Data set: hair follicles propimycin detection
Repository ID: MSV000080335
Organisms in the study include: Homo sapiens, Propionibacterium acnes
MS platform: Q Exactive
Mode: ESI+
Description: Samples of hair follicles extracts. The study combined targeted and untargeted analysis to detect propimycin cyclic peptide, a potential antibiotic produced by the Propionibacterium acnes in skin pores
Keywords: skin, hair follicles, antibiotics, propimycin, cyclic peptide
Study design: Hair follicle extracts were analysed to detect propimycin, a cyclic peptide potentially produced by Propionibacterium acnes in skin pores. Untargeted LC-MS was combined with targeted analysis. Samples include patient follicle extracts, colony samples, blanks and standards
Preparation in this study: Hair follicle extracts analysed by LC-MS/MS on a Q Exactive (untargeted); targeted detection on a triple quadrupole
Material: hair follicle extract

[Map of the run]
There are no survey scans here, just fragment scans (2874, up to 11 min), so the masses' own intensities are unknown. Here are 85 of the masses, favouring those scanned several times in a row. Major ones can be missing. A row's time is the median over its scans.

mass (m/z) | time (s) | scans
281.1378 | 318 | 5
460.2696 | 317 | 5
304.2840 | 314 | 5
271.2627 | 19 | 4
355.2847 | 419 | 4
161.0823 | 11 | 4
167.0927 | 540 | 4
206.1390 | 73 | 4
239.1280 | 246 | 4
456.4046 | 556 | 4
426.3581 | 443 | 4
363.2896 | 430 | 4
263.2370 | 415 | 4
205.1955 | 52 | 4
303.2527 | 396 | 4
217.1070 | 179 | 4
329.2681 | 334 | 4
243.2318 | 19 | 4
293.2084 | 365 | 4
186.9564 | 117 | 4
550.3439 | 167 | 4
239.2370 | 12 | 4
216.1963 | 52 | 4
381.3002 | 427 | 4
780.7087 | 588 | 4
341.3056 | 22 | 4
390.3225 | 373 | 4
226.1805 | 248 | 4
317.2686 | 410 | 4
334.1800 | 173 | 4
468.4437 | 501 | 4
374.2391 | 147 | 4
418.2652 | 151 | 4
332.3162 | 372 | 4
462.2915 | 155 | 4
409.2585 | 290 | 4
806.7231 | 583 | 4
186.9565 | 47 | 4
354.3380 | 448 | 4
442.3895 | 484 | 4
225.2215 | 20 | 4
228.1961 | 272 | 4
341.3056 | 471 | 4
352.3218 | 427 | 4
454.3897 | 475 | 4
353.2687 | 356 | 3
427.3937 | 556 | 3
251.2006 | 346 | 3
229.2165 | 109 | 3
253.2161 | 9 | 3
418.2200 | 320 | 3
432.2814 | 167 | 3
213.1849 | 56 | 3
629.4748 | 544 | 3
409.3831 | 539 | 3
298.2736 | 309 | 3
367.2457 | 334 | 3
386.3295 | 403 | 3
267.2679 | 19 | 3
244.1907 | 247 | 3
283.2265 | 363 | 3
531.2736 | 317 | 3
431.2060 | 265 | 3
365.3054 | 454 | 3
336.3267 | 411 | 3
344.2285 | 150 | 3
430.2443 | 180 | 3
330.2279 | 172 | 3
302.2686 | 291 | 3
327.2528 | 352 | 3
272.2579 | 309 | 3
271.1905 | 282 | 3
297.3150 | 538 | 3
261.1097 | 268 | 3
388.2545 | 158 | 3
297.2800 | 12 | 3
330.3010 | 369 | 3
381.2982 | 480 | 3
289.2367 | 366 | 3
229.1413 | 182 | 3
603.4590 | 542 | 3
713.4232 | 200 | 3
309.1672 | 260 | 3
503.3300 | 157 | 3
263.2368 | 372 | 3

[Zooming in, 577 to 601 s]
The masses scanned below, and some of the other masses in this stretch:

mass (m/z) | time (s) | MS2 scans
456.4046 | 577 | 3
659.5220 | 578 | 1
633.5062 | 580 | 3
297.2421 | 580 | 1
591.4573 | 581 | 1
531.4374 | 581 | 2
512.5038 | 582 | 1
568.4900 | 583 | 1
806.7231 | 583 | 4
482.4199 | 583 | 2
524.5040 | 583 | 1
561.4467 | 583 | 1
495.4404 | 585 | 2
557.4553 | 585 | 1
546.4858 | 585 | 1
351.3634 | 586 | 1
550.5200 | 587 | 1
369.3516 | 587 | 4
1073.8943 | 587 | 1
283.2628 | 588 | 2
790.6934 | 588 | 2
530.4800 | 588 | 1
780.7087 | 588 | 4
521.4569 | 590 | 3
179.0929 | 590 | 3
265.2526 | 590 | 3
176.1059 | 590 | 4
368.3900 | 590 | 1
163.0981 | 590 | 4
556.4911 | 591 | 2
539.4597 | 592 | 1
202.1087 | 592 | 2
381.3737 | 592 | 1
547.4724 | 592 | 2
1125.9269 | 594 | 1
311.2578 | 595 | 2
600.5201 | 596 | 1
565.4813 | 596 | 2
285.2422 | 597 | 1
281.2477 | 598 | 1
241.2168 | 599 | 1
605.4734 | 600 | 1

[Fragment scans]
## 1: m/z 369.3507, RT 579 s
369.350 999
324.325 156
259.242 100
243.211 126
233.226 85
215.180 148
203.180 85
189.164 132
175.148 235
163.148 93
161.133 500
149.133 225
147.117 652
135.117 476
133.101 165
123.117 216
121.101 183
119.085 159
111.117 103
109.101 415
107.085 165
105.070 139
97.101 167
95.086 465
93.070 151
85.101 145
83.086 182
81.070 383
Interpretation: The ion is C27H45+. Estimated probability 1.00. Likely class: Steroids and steroid derivatives.
Peak assignments: 81.070 C6H9+ | 83.086 C6H11+ | 85.101 C6H13+ | 93.070 C7H9+ | 95.086 C7H11+ | 97.101 C7H13+ | 105.070 C8H9+ | 107.085 C8H11+ | 109.101 C8H13+ | 111.117 C8H15+ | 119.085 C9H11+ | 133.101 C10H13+ | 147.117 C11H15+ | 161.133 C12H17+ | 163.148 C12H19+ | 175.148 C13H19+ | 189.164 C14H21+ | 203.180 C15H23+ | 215.180 C16H23+ | 233.226 C17H29+ | 243.211 C18H27+ | 259.242 C19H31+ | 369.350 C27H45+ precursor

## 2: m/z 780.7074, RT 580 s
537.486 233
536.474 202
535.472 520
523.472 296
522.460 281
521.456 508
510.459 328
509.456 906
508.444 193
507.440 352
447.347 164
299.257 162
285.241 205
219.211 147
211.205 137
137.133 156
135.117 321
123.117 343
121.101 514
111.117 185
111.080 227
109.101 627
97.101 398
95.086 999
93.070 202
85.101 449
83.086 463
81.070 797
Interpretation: Level 3: TG 45:1 | C48H90O6 | [M+NH4]+. Sum composition; the individual chains are not resolved.
Peak assignments: 81.070 C6H9+ | 83.086 C6H11+ | 85.101 C6H13+ | 93.070 C7H9+ | 95.086 C7H11+ | 97.101 C7H13+ | 109.101 C8H13+ | 111.080 C7H11O+ | 111.117 C8H15+ | 137.133 C10H17+ | 211.205 C14H27O+ | 219.211 C16H27+ | 285.241 C17H33O3+ | 299.257 C18H35O3+ | 507.440 C32H59O4+ | 509.456 C32H61O4+ | 521.456 C33H61O4+ | 523.472 C33H63O4+ | 535.472 C34H63O4+ | 537.486 C34H65O4+

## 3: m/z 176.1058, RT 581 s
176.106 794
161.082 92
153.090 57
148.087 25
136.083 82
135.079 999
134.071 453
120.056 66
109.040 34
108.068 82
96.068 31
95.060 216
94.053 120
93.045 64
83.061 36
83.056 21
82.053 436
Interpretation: Small ions: 134.071 C7H8N3+, 120.056 C6H6N3+. Formula: undetermined. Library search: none.

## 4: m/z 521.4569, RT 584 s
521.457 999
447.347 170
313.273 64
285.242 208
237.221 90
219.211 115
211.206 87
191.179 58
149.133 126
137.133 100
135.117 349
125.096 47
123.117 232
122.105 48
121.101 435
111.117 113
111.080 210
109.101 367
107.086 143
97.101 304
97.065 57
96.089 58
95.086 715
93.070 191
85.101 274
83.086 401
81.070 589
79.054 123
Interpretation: The ion is C33H61O4+. Estimated probability 0.99. Likely class: Glycerolipids.
Peak assignments: 79.054 C6H7+ | 81.070 C6H9+ | 83.086 C6H11+ | 85.101 C6H13+ | 93.070 C7H9+ | 95.086 C7H11+ | 97.065 C6H9O+ | 97.101 C7H13+ | 107.086 C8H11+ | 109.101 C8H13+ | 111.080 C7H11O+ | 111.117 C8H15+ | 125.096 C8H13O+ | 137.133 C10H17+ | 191.179 C14H23+ | 211.206 C14H27O+ | 219.211 C16H27+ | 237.221 C16H29O+ | 285.242 C17H33O3+ | 313.273 C19H37O3+ | 521.457 C33H61O4+ precursor

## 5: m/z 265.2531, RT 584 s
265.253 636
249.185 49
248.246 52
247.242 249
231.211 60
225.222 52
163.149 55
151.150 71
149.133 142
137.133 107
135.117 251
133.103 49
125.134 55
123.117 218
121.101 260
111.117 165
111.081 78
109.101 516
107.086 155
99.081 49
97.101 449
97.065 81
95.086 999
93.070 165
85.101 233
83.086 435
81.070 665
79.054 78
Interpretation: The ion is C18H33O+. Estimated probability 1.00.
Peak assignments: 79.054 C6H7+ | 81.070 C6H9+ | 83.086 C6H11+ | 85.101 C6H13+ | 93.070 C7H9+ | 95.086 C7H11+ | 97.065 C6H9O+ | 97.101 C7H13+ | 99.081 C6H11O+ | 107.086 C8H11+ | 109.101 C8H13+ | 111.081 C7H11O+ | 111.117 C8H15+ | 137.133 C10H17+ | 163.149 C12H19+ | 225.222 C15H29O+ (C3H4 lost) | 231.211 C17H27+ | 247.242 C18H31+ (H2O lost) | 265.253 C18H33O+ precursor

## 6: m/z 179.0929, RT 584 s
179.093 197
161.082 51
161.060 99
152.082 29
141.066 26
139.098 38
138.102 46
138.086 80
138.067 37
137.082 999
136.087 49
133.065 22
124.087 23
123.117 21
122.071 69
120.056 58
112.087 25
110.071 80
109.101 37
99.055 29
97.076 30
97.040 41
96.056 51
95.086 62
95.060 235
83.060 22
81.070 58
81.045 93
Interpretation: The ion is C8H11N4O+. Estimated probability 0.96.
Peak assignments: 81.045 C4H5N2+ (C4H6N2O lost) | 81.070 C6H9+ (C2H2N4O lost) | 95.060 C5H7N2+ (C3H4N2O lost) | 96.056 C4H6N3+ (C4H5NO lost) | 97.040 C4H5N2O+ (C4H6N2 lost) | 110.071 C5H8N3+ (C3H3NO lost) | 120.056 C6H6N3+ (C2H5NO lost) | 122.071 C6H8N3+ (C2H3NO lost) | 136.087 C7H10N3+ (HNCO lost) | 137.082 C6H9N4+ (C2H2O lost) | 161.082 C8H9N4+ (H2O lost) | 179.093 C8H11N4O+ precursor

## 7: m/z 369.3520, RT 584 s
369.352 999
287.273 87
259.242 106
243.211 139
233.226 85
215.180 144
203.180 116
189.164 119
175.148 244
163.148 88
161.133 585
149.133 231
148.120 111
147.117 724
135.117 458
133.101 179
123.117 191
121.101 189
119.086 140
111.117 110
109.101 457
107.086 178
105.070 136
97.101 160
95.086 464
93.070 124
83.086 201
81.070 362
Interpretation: The ion is C27H45+. Estimated probability 1.00.
Peak assignments: 81.070 C6H9+ | 83.086 C6H11+ | 93.070 C7H9+ | 95.086 C7H11+ | 97.101 C7H13+ | 105.070 C8H9+ | 107.086 C8H11+ | 109.101 C8H13+ | 111.117 C8H15+ | 119.086 C9H11+ | 133.101 C10H13+ | 147.117 C11H15+ | 161.133 C12H17+ | 163.148 C12H19+ | 175.148 C13H19+ | 189.164 C14H21+ | 203.180 C15H23+ | 215.180 C16H23+ | 233.226 C17H29+ | 243.211 C18H27+ | 259.242 C19H31+ | 287.273 C21H35+ (C6H10 lost) | 369.352 C27H45+ precursor

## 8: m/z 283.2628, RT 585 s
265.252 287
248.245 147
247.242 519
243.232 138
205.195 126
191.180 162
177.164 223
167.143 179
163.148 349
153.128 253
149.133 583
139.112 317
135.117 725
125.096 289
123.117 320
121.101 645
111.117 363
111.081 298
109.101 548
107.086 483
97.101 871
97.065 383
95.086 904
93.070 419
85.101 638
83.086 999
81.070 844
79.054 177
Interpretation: C18H34O2, [M+H]+: FA 18:1 or an isomer (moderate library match).
Peak assignments: 79.054 C6H7+ | 81.070 C6H9+ | 83.086 C6H11+ | 85.101 C6H13+ | 93.070 C7H9+ | 95.086 C7H11+ | 97.065 C6H9O+ | 97.101 C7H13+ | 107.086 C8H11+ | 109.101 C8H13+ | 111.081 C7H11O+ | 111.117 C8H15+ | 125.096 C8H13O+ | 139.112 C9H15O+ | 167.143 C11H19O+ | 247.242 C18H31+ (2 H2O lost) | 265.252 C18H33O+ (H2O lost)

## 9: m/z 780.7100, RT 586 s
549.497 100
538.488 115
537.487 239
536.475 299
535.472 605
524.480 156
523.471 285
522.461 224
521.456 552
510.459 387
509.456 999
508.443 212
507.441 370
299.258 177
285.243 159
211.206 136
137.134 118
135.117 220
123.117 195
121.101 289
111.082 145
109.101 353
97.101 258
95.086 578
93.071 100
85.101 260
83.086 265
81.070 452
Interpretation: triacylglycerol; TG 45:1; C48H90O6; [M+NH4]+.
Peak assignments: 81.070 C6H9+ | 83.086 C6H11+ | 85.101 C6H13+ | 93.071 C7H9+ | 95.086 C7H11+ | 97.101 C7H13+ | 109.101 C8H13+ | 211.206 C14H27O+ | 285.243 C17H33O3+ | 299.258 C18H35O3+ | 507.441 C32H59O4+ | 509.456 C32H61O4+ | 521.456 C33H61O4+ | 523.471 C33H63O4+ | 535.472 C34H63O4+ | 537.487 C34H65O4+

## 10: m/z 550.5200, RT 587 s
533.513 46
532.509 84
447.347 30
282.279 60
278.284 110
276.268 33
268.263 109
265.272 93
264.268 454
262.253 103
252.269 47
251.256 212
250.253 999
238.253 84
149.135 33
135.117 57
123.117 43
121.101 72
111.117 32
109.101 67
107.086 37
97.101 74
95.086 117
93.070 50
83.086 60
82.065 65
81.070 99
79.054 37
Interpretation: Lipid: Cer 35:2;O2 (C35H67NO3, [M+H]+).
Peak assignments: 81.070 C6H9+ | 82.065 C5H8N+ | 83.086 C6H11+ | 93.070 C7H9+ | 95.086 C7H11+ | 97.101 C7H13+ | 109.101 C8H13+ | 238.253 C16H32N+ | 250.253 C17H32N+ | 252.269 C17H34N+ | 262.253 C18H32N+ | 264.268 C18H34N+ | 268.263 C17H34NO+ | 278.284 C19H36N+ | 282.279 C18H36NO+ | 532.509 C35H66NO2+ (H2O lost)

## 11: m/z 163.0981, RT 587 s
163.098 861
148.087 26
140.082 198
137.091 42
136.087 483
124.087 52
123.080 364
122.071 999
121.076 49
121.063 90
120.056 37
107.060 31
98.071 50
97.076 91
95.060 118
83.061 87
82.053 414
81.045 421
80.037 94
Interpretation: The ion is C8H11N4+. Estimated probability 1.00.
Peak assignments: 81.045 C4H5N2+ (C4H6N2 lost) | 83.061 C4H7N2+ (C4H4N2 lost) | 95.060 C5H7N2+ (C3H4N2 lost) | 97.076 C5H9N2+ (C3H2N2 lost) | 98.071 C4H8N3+ (C4H3N lost) | 121.076 C7H9N2+ (CH2N2 lost) | 122.071 C6H8N3+ (C2H3N lost) | 123.080 C6H9N3+• | 124.087 C6H10N3+ (C2HN lost) | 136.087 C7H10N3+ (HCN lost) | 163.098 C8H11N4+ precursor

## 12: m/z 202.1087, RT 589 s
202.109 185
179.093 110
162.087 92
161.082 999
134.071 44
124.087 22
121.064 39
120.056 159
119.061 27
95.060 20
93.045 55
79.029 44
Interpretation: The ion is C10H12N5+. Estimated probability 0.99.
Peak assignments: 79.029 C4H3N2+ | 93.045 C5H5N2+ | 120.056 C6H6N3+ (C4H6N2 lost) | 134.071 C7H8N3+ (C3H4N2 lost) | 161.082 C8H9N4+ (C2H3N lost) | 202.109 C10H12N5+ precursor

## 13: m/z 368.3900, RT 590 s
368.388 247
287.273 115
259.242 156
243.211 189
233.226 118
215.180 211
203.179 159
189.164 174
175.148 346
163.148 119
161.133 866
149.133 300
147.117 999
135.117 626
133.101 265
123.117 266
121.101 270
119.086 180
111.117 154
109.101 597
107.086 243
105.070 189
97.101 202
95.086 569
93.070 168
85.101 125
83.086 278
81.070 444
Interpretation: Small ions: 163.148 C12H19+, 161.133 C12H17+, 147.117 C11H15+, 133.101 C10H13+, 119.086 C9H11+, 111.117 C8H15+, 109.101 C8H13+, 107.086 C8H11+, 105.070 C8H9+, 97.101 C7H13+, 95.086 C7H11+, 93.070 C7H9+, 85.101 C6H13+, 83.086 C6H11+, 81.070 C6H9+. Candidate ion formulas, none certain: C24H50NO+, score 0.47. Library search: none.

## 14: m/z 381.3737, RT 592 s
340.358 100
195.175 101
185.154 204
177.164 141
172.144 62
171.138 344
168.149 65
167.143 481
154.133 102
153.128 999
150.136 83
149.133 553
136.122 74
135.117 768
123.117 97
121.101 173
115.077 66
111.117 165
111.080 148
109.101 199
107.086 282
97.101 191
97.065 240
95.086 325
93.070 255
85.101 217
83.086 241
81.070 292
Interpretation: Candidate ion formulas, none certain: C25H49O2+, score 0.67. Under C25H49O2+: assigned ions: 195.175 C13H23O+, 185.154 C11H21O2+, 177.164 C13H21+, 171.138 C10H19O2+, 167.143 C11H19O+, 153.128 C10H17O+, 111.117 C8H15+, 111.080 C7H11O+, 109.101 C8H13+, 107.086 C8H11+, 97.101 C7H13+, 97.065 C6H9O+, 95.086 C7H11+, 93.070 C7H9+, 85.101 C6H13+, 83.086 C6H11+, 81.070 C6H9+. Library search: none.

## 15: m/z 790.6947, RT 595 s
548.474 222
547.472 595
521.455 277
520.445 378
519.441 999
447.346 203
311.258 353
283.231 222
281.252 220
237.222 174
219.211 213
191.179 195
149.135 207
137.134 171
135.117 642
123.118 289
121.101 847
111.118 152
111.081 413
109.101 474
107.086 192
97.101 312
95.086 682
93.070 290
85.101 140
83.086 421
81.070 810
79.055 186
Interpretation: The ion is C49H92NO6+. Estimated probability 1.00.
Peak assignments: 79.055 C6H7+ | 81.070 C6H9+ | 83.086 C6H11+ | 85.101 C6H13+ | 93.070 C7H9+ | 95.086 C7H11+ | 97.101 C7H13+ | 107.086 C8H11+ | 109.101 C8H13+ | 111.081 C7H11O+ | 191.179 C14H23+ | 219.211 C16H27+ | 237.222 C16H29O+ | 283.231 C20H29N+• | 311.258 C19H35O3+ | 447.346 C28H47O4+ | 519.441 C33H59O4+ | 521.455 C33H61O4+ | 547.472 C35H63O4+

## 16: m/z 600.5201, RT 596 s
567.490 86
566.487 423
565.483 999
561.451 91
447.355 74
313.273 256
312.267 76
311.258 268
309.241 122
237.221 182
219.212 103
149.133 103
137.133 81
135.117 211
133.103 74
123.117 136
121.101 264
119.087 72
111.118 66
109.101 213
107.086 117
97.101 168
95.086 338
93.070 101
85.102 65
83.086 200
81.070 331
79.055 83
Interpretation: Best ion formula, uncertain: C35H70NO6+.
Peak assignments: 79.055 C6H7+ | 81.070 C6H9+ | 83.086 C6H11+ | 93.070 C7H9+ | 95.086 C7H11+ | 97.101 C7H13+ | 107.086 C8H11+ | 109.101 C8H13+ | 137.133 C10H17+ | 219.212 C16H27+ | 237.221 C16H29O+ | 309.241 C19H33O3+ | 311.258 C19H35O3+ | 313.273 C19H37O3+ | 565.483 C35H65O5+ (H2O + NH3 lost)

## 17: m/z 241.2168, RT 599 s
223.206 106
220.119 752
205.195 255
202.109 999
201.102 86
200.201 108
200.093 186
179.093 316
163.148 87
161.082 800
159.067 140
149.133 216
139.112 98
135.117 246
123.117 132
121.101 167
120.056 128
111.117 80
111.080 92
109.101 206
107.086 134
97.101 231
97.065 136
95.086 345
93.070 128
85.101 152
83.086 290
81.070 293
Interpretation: Best ion formula, uncertain: C15H29O2+. Much of the strong signal is not assigned to this ion.

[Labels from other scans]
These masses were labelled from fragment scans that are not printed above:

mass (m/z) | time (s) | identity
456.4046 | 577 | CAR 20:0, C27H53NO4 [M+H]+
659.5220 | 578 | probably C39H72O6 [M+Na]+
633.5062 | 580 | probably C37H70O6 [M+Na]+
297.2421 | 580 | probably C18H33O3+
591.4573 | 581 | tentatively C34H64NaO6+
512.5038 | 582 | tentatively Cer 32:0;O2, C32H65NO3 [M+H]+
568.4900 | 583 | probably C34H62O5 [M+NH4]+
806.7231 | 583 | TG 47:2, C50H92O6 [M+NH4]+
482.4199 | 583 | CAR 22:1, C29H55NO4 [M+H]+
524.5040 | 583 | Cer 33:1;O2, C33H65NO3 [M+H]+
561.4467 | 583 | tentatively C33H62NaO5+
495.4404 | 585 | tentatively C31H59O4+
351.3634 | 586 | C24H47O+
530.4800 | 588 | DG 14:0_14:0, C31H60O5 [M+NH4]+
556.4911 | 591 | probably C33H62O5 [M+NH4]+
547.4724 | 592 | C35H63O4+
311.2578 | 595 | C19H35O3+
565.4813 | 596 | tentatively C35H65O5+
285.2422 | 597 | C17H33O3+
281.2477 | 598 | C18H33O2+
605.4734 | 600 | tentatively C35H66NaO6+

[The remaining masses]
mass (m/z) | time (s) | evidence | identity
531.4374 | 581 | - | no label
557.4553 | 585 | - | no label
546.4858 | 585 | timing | probably [M+Na]+ of the molecule that gives 524.5040 (Cer 33:1;O2)
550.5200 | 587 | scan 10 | Cer 35:2;O2, C35H67NO3 [M+H]+
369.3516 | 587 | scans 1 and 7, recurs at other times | C27H45+ (perhaps background, or a peak's tail)
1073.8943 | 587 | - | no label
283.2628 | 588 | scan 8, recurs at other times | tentatively FA 18:1 or an isomer, C18H34O2 [M+H]+ (perhaps background, or a peak's tail)
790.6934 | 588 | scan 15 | C49H92NO6+
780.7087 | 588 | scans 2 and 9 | TG 45:1, C48H90O6 [M+NH4]+
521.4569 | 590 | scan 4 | C33H61O4+
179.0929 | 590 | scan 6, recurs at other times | C8H11N4O+ (perhaps background, or a peak's tail)
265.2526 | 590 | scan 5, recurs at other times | C18H33O+ (perhaps background, or a peak's tail)
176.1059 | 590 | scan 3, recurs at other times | no label (perhaps background, or a peak's tail)
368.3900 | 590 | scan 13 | no label
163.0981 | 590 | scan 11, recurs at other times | C8H11N4+ (perhaps background, or a peak's tail)
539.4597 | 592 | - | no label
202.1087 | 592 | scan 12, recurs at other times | C10H12N5+ (perhaps background, or a peak's tail)
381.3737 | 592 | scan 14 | no label
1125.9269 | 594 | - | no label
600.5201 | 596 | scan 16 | tentatively C35H70NO6+
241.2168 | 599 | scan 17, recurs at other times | tentatively C15H29O2+ (the spectrum may be mixed) (perhaps background, or a peak's tail)

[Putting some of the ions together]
- At 583 s, 2 masses probably come from one molecule, Cer 33:1;O2 (C33H65NO3): 524.5040 [M+H]+ and 546.4858 [M+Na]+.